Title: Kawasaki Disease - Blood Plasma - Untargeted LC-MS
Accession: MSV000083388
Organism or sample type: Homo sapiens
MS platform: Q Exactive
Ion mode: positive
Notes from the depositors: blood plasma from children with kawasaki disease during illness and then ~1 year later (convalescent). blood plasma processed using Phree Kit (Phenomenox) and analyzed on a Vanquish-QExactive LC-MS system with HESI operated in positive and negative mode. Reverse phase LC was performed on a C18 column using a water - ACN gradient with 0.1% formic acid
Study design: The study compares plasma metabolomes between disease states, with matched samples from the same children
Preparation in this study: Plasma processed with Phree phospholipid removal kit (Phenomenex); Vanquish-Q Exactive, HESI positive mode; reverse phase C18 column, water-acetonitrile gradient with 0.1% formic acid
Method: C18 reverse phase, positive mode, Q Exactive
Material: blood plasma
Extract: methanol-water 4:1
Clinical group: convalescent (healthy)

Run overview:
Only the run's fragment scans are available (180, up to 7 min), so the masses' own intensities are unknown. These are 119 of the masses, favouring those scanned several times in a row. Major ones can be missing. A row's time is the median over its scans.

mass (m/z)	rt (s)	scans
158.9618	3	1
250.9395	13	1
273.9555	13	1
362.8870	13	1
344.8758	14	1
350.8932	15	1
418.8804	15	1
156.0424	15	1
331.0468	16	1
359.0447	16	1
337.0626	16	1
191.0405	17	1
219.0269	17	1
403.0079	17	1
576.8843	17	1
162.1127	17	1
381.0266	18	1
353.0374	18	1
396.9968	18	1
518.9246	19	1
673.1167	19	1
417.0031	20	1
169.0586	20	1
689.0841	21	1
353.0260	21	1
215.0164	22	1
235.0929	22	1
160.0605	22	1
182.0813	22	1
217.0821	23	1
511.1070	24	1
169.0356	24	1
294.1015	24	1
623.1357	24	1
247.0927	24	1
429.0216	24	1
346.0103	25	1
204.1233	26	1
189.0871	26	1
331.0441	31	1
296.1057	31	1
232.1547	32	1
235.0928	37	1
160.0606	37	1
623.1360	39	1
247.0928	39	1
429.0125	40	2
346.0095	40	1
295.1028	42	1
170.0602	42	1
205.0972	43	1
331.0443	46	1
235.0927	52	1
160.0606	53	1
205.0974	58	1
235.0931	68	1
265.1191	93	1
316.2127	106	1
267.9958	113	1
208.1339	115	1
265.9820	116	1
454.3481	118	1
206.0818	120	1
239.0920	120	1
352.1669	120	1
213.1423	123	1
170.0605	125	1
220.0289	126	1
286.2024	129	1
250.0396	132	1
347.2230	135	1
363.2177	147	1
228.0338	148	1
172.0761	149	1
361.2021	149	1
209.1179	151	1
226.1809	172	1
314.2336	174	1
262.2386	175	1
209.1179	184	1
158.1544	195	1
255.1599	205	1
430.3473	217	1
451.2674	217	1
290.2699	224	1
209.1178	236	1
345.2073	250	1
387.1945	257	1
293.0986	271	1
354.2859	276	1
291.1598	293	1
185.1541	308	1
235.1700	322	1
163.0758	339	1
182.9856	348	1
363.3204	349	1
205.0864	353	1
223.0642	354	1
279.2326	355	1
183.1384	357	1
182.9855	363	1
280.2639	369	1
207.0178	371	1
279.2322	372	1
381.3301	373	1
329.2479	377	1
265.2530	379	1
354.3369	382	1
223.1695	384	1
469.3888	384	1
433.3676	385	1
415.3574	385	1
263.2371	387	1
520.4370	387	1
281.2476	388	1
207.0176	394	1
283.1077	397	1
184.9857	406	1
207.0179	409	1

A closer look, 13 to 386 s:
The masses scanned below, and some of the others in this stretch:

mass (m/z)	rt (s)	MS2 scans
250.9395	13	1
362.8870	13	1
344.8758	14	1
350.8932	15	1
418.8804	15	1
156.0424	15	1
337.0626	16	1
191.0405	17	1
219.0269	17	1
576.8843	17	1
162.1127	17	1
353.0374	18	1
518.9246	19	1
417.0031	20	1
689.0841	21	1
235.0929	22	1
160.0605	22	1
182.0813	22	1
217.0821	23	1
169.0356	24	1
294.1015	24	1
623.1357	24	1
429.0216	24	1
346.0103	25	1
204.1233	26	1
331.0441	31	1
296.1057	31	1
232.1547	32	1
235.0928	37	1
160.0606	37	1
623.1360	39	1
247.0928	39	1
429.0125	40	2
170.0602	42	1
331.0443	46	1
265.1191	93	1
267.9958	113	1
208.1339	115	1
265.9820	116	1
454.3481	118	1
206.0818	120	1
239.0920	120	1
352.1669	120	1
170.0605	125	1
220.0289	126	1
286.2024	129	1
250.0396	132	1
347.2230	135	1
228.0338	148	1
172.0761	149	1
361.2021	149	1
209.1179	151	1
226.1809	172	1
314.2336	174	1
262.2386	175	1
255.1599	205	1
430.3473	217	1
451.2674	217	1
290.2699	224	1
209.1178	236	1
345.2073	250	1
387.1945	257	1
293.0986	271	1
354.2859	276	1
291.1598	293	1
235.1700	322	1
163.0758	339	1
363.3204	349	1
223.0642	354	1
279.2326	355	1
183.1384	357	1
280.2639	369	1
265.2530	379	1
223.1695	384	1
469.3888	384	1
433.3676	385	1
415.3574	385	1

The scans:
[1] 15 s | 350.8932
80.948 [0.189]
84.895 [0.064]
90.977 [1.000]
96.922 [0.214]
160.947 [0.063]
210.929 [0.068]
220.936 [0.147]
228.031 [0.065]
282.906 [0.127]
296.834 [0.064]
Likely inorganic or metal-containing ion.

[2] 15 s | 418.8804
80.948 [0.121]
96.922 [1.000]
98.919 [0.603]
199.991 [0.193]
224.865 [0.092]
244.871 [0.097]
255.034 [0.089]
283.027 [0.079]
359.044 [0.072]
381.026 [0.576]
Likely inorganic or metal-containing ion.

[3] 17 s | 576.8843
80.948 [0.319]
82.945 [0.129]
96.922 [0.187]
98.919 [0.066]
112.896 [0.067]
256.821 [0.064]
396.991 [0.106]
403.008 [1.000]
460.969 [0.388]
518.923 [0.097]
Likely inorganic or metal-containing ion.

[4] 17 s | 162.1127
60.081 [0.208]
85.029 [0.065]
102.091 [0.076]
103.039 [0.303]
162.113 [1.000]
Ion formula C7H16NO3+; adduct and structure open.
Annotated peaks:
  60.081: C3H10N+
  85.029: C4H5O2+
  102.091: C5H12NO+
  103.039: C4H7O3+
  162.113: C7H16NO3+ precursor

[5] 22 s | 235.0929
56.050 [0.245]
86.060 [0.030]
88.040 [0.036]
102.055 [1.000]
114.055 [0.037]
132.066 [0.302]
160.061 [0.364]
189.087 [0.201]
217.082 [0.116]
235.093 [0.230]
[M+H]+ of C8H14N2O6, probably Ethylenediaminetriacetic acid, O=C(O)CNCCN(CC(=O)O)CC(=O)O. Class: Carboxylic acids and derivatives.
Chance of each structure for C8H14N2O6 [M+H]+:
  Ethylenediaminetriacetic acid, O=C(O)CNCCN(CC(=O)O)CC(=O)O: 71%
  none of these: 29%
Annotated peaks:
  56.050: C3H6N+
  102.055: C4H8NO2+ from *CCNCC(=O)O
  132.066: C5H10NO3+
  160.061: C6H10NO4+ from *CCN(CC(=O)O)CC(=O)O
  189.087: C7H13N2O4+
  217.082: C8H13N2O5+
  235.093: C8H15N2O6+ precursor

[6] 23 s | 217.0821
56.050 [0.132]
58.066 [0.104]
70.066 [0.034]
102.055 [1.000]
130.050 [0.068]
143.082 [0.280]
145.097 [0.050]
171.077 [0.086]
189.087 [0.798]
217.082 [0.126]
Comes out with scan 5, and the two masses fit one molecule, C8H14N2O6, as [M+H]+ there and [M+H-H2O]+ here. That would make the ion C8H13N2O5+.
Chance of each structure:
  2-[4-(carboxymethyl)-3-oxopiperazin-1-yl]acetic acid, O=C(O)CN1CCN(CC(=O)O)C(=O)C1 as [M+H]+: 29%
  Ethylenediaminetriacetic acid, O=C(O)CNCCN(CC(=O)O)CC(=O)O as [M+H-H2O]+: 18%
  none of these: 53%
Annotated peaks:
  56.050: C3H6N+
  58.066: C3H8N+
  102.055: C4H8NO2+
  130.050: C5H8NO3+
  143.082: C6H11N2O2+
  145.097: C6H13N2O2+
  171.077: C7H11N2O3+
  189.087: C7H13N2O4+
  217.082: C8H13N2O5+ precursor

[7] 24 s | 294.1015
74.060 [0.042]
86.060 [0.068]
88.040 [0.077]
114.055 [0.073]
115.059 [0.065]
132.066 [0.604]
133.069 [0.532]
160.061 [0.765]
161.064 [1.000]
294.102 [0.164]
Ion formula C10H17N2O8+; adduct and structure open. What was isolated is the M+1 isotope of that ion.

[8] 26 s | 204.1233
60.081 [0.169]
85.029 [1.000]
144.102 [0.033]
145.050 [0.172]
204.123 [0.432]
Ion formula C9H18NO4+; adduct and structure open. Class: Carboxylic acids and derivatives.
Annotated peaks:
  60.081: C3H10N+
  85.029: C4H5O2+
  145.050: C6H9O4+
  204.123: C9H18NO4+ precursor

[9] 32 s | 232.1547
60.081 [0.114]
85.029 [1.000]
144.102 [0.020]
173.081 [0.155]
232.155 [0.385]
Ion formula C11H22NO4+; adduct and structure open. Class: Fatty Acyls.
Annotated peaks:
  60.081: C3H10N+
  85.029: C4H5O2+
  173.081: C8H13O4+
  232.155: C11H22NO4+ precursor

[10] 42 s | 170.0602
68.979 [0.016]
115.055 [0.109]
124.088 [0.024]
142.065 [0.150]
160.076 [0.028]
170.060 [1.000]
Ion formula C11H8NO+; adduct and structure open.
Annotated peaks:
  115.055: C9H7+
  142.065: C10H8N+
  170.060: C11H8NO+ precursor

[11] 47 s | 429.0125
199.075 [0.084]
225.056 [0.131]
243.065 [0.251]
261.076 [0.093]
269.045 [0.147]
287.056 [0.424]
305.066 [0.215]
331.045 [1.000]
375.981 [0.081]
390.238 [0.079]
Candidate ion formulas, none certain: C16H13O12S+ 0.09.

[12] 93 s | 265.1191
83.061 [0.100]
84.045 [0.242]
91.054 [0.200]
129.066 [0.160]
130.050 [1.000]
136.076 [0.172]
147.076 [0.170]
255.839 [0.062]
Level 2: Phenylacetylglutamine | C13H16N2O4 | [M+H]+ | N=C(O)CCC(N=C(O)Cc1ccccc1)C(=O)O. Class: Carboxylic acids and derivatives.
Annotated peaks:
  83.061: C4H7N2+
  84.045: C4H6NO+
  91.054: C7H7+ benzyl/tropylium
  129.066: C5H9N2O2+
  130.050: C5H8NO3+ from *C(CCC(=N)O)C(=O)O
  136.076: C8H10NO+ from *N=C(O)Cc1ccccc1
  147.076: C5H11N2O3+

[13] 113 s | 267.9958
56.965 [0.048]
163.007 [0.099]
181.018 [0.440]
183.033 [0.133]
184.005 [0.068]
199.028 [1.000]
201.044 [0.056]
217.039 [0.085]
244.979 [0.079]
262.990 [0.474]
Likely metal adduct ion.

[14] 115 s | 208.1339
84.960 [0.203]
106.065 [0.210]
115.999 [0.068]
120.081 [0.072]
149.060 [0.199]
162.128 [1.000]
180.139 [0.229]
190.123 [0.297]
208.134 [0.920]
Ion formula C12H18NO2+; adduct and structure open. Class: Pyridines and derivatives.
Annotated peaks:
  106.065: C7H8N+
  120.081: C8H10N+
  149.060: C9H9O2+
  162.128: C11H16N+
  180.139: C11H18NO+
  190.123: C12H16NO+
  208.134: C12H18NO2+ precursor

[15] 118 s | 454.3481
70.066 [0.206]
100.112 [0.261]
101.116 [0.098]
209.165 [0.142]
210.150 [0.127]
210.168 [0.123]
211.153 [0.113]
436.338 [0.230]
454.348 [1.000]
[M+H]+ of C24H44N4O4; best candidate, uncertain: O=C1CCCCC(=O)NCCCCCCNC(=O)CCCCC(=O)NCCCCCCN1. Class: Lactams. What was isolated is the M+1 isotope of that ion.

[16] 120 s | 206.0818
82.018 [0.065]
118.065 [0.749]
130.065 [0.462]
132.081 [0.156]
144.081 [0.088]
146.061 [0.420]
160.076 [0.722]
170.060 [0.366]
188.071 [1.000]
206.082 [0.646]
[M+H]+ of Indolelactic acid (C11H11NO3); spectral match. O=C(O)C(O)Cc1c[nH]c2ccccc12. Class: Organoheterocyclic compounds > Indoles and derivatives.
Annotated peaks:
  118.065: C8H8N+ from *c1c[nH]c2ccccc12
  130.065: C9H8N+ indolylmethyl (quinolinium)
  132.081: C9H10N+ from *Cc1c[nH]c2ccccc12
  144.081: C10H10N+
  146.061: C9H8NO+
  160.076: C10H10NO+
  170.060: C11H8NO+
  188.071: C11H10NO2+
  206.082: C11H12NO3+ precursor

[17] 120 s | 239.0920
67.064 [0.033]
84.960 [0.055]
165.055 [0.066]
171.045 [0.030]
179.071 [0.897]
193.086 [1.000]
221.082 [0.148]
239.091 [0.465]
Ion C12H15O5+, likely [M+H]+ of C12H14O5; structure open.
Chance of each structure for C12H14O5 [M+H]+:
  3-carboxy-4-methyl-5-propylene-2-furanpropanoic acid, CC=Cc1oc(CCC(=O)O)c(C(=O)O)c1C: 35%
  3,4-dimethyl-5-carboxyethyl-2-furanacrylic acid, Cc1c(C=CC(=O)O)oc(CCC(=O)O)c1C: 14%
  CC1=CC(=O)C(CC(=O)O)(CC(=O)O)C(C)=C1: 4%
  CC1=CC=C(C)C(CC(=O)O)(CC(=O)O)C1=O: 3%
  none of these: 44%
Annotated peaks:
  165.055: C9H9O3+
  179.071: C10H11O3+
  193.086: C11H13O3+
  221.082: C12H13O4+
  239.091: C12H15O5+ precursor

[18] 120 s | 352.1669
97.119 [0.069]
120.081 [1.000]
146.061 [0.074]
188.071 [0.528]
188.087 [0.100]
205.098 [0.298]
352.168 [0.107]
[M+H]+ of C20H21N3O3: H-phe-trp-oh, NC(Cc1ccccc1)C(=O)NC(Cc1c[nH]c2ccccc12)C(=O)O, or an isomer much like it. Class: Carboxylic acids and derivatives.
Annotated peaks:
  120.081: C8H10N+
  146.061: C9H8NO+
  188.071: C11H10NO2+
  205.098: C11H13N2O2+
  352.168: C20H22N3O3+ precursor

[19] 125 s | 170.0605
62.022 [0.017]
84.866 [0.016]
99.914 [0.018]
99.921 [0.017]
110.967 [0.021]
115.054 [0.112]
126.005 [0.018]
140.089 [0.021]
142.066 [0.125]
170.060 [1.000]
Ion formula C11H8NO+; adduct and structure open.
Annotated peaks:
  115.054: C9H7+
  142.066: C10H8N+
  170.060: C11H8NO+ precursor

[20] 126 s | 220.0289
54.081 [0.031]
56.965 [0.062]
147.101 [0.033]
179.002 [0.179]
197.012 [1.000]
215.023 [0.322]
Likely metal adduct ion.

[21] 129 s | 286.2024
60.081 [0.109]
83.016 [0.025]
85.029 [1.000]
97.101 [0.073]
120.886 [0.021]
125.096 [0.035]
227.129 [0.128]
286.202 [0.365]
Ion formula C15H28NO4+; adduct and structure open. Class: Fatty Acyls.
Annotated peaks:
  60.081: C3H10N+
  85.029: C4H5O2+
  97.101: C7H13+
  227.129: C12H19O4+
  286.202: C15H28NO4+ precursor

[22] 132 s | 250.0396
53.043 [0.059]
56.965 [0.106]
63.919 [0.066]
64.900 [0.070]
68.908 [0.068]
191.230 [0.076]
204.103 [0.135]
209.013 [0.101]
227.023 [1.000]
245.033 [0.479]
Likely metal adduct ion.

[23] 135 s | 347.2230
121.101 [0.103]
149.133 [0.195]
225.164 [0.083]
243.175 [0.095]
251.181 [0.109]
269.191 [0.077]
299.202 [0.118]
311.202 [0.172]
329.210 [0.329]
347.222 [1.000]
Ion formula C21H31O4+; adduct and structure open.
Annotated peaks:
  121.101: C9H13+
  149.133: C11H17+
  225.164: C17H21+
  243.175: C17H23O+
  251.181: C19H23+
  269.191: C19H25O+
  299.202: C20H27O2+
  311.202: C21H27O2+
  329.210: C21H29O3+
  347.222: C21H31O4+ precursor

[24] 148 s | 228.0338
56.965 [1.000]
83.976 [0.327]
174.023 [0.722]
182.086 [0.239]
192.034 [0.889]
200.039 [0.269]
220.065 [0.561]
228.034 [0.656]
Probably not a sample metabolite as such: calcium adduct ion, CaC11H10NO2+.

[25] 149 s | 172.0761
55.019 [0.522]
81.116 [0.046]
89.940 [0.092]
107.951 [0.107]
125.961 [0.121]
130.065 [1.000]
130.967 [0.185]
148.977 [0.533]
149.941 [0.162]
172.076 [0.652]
[M+H-H2O]+ of C11H11NO2; best candidate, uncertain: Indole-3-propionic acid, O=C(O)CCc1c[nH]c2ccccc12. Class: Indoles and derivatives.
Chance of each structure for C11H11NO2 [M+H-H2O]+:
  Indole-3-propionic acid, O=C(O)CCc1c[nH]c2ccccc12: 55%
  none of these: 45%
Annotated peaks:
  55.019: C3H3O+
  130.065: C9H8N+
  172.076: C11H10NO+ precursor

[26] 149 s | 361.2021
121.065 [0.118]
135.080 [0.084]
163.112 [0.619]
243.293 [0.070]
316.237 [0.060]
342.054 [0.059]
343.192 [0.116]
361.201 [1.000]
[M+H]+ of C21H28O5; best candidate, uncertain: Cortisone, CC12CCC(=O)C=C1CCC1C2C(=O)CC2(C)C1CCC2(O)C(=O)CO. Class: Steroids and steroid derivatives.
Chance of each structure for C21H28O5 [M+H]+:
  Cortisone, CC12CCC(=O)C=C1CCC1C2C(=O)CC2(C)C1CCC2(O)C(=O)CO: 65%
  none of these: 35%
Annotated peaks:
  121.065: C8H9O+
  135.080: C9H11O+
  163.112: C11H15O+
  343.192: C21H27O4+
  361.201: C21H29O5+ precursor

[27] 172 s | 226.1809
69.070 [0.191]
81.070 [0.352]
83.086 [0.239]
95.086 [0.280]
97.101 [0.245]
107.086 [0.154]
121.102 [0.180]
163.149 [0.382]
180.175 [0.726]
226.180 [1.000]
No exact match. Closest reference: FA 13:1;O2 ([M+H-H2O]+ 227.1642), shifted by -0.9840 (+HN -O). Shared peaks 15, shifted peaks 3. Ion formula C13H24NO2+. Suggests O replaced by NH (such as acid to amide). The scaffold is a hypothesis.
Annotated peaks:
  69.070: C5H9+
  81.070: C6H9+
  83.086: C6H11+
  95.086: C7H11+
  97.101: C7H13+
  107.086: C8H11+
  121.102: C9H13+
  163.149: C12H19+
  180.175: C12H22N+
  226.180: C13H24NO2+ precursor

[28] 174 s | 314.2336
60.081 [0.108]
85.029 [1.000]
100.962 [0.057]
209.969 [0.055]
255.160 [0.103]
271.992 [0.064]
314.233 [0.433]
acylcarnitine; CAR 10:1; C17H31NO4; [M+H]+.
Annotated peaks:
  60.081: C3H10N+
  85.029: C4H5O2+
  255.160: C14H23O4+
  314.233: C17H32NO4+ precursor

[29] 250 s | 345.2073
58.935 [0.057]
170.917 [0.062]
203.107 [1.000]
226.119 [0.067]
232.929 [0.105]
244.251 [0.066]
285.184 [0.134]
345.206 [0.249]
Best ion formula, uncertain: C21H29O4+.
Annotated peaks:
  203.107: C13H15O2+
  285.184: C19H25O2+
  345.206: C21H29O4+ precursor

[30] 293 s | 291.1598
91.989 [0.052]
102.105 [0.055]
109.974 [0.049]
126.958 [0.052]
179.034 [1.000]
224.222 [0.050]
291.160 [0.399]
Best ion formula, uncertain: C17H23O4+.
Annotated peaks:
  179.034: C9H7O4+
  291.160: C17H23O4+ precursor

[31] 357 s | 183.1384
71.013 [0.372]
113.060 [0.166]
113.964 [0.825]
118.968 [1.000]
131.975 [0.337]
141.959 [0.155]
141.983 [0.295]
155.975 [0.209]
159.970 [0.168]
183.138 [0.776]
Ion C11H19O2+, likely [M+H]+ of C11H18O2; structure open. Much of the strong signal is not assigned to this ion.

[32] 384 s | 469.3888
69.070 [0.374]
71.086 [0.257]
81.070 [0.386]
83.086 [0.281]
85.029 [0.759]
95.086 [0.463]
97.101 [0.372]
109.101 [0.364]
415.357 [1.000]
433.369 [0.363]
Best ion formula, uncertain: C28H53O5+. This ion alone may not settle the call.
Annotated peaks:
  69.070: C5H9+
  71.086: C5H11+
  81.070: C6H9+
  83.086: C6H11+
  85.029: C4H5O2+
  95.086: C7H11+
  97.101: C7H13+
  109.101: C8H13+
  415.357: C28H47O2+
  433.369: C28H49O3+

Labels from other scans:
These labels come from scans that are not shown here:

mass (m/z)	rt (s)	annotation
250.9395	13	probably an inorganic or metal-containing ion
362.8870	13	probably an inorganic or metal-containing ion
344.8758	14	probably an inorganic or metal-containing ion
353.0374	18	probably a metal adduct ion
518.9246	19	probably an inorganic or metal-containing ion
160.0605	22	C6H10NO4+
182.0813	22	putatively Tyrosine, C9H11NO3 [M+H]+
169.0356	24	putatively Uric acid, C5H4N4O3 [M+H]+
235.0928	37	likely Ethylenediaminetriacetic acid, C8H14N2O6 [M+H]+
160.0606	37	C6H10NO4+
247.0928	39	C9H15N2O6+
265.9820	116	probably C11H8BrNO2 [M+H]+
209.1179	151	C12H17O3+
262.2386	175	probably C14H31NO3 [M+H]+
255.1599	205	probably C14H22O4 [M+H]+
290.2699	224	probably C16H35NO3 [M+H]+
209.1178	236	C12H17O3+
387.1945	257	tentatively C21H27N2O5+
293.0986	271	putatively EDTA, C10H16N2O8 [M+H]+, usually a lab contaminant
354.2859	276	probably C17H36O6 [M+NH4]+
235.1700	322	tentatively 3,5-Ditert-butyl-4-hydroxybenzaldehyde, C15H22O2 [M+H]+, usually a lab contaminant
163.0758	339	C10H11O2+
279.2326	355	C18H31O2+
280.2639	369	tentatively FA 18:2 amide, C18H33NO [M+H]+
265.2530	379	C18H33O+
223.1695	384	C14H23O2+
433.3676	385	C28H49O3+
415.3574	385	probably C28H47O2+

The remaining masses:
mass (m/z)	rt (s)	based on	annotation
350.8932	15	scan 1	probably an inorganic or metal-containing ion
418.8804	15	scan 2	probably an inorganic or metal-containing ion
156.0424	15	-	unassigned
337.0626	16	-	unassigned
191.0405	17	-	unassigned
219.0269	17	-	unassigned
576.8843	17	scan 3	probably an inorganic or metal-containing ion
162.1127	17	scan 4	C7H16NO3+
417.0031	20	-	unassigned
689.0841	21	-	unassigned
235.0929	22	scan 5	likely Ethylenediaminetriacetic acid, C8H14N2O6 [M+H]+
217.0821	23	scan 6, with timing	probably [M+H-H2O]+ of the molecule that gives 235.0929 (likely Ethylenediaminetriacetic acid)
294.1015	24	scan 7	perhaps an isotope peak of C10H17N2O8+
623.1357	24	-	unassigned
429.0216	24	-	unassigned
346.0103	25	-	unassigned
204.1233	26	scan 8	C9H18NO4+
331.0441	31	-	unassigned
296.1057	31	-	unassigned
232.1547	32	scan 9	C11H22NO4+
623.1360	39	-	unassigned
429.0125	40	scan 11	unassigned
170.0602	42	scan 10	C11H8NO+
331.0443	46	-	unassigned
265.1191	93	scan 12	putatively Phenylacetylglutamine, C13H16N2O4 [M+H]+
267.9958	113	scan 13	probably a metal adduct ion
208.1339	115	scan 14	C12H18NO2+
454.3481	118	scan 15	perhaps an isotope peak of C24H45N4O4+
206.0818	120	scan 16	putatively Indolelactic acid, C11H11NO3 [M+H]+
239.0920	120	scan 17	probably C12H14O5 [M+H]+
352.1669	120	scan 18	H-phe-trp-oh or an isomer, C20H21N3O3 [M+H]+
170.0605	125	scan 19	C11H8NO+
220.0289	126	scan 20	probably a metal adduct ion
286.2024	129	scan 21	C15H28NO4+
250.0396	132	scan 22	probably a metal adduct ion
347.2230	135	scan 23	C21H31O4+
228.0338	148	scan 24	probably a calcium adduct ion
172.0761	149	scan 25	tentatively Indole-3-propionic acid, C11H11NO2 [M+H-H2O]+
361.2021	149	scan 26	tentatively Cortisone, C21H28O5 [M+H]+
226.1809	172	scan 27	C13H24NO2+
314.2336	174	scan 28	CAR 10:1, C17H31NO4 [M+H]+
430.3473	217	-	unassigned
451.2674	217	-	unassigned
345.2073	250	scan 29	tentatively C21H29O4+
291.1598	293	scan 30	tentatively C17H23O4+
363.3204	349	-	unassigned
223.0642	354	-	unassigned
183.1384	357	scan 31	probably C11H18O2 [M+H]+ (the spectrum may be mixed)
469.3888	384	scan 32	tentatively C28H53O5+

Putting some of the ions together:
- At 22 s, 2 masses probably come from one molecule, likely Ethylenediaminetriacetic acid (C8H14N2O6): 235.0929 [M+H]+ and 217.0821 [M+H-H2O]+.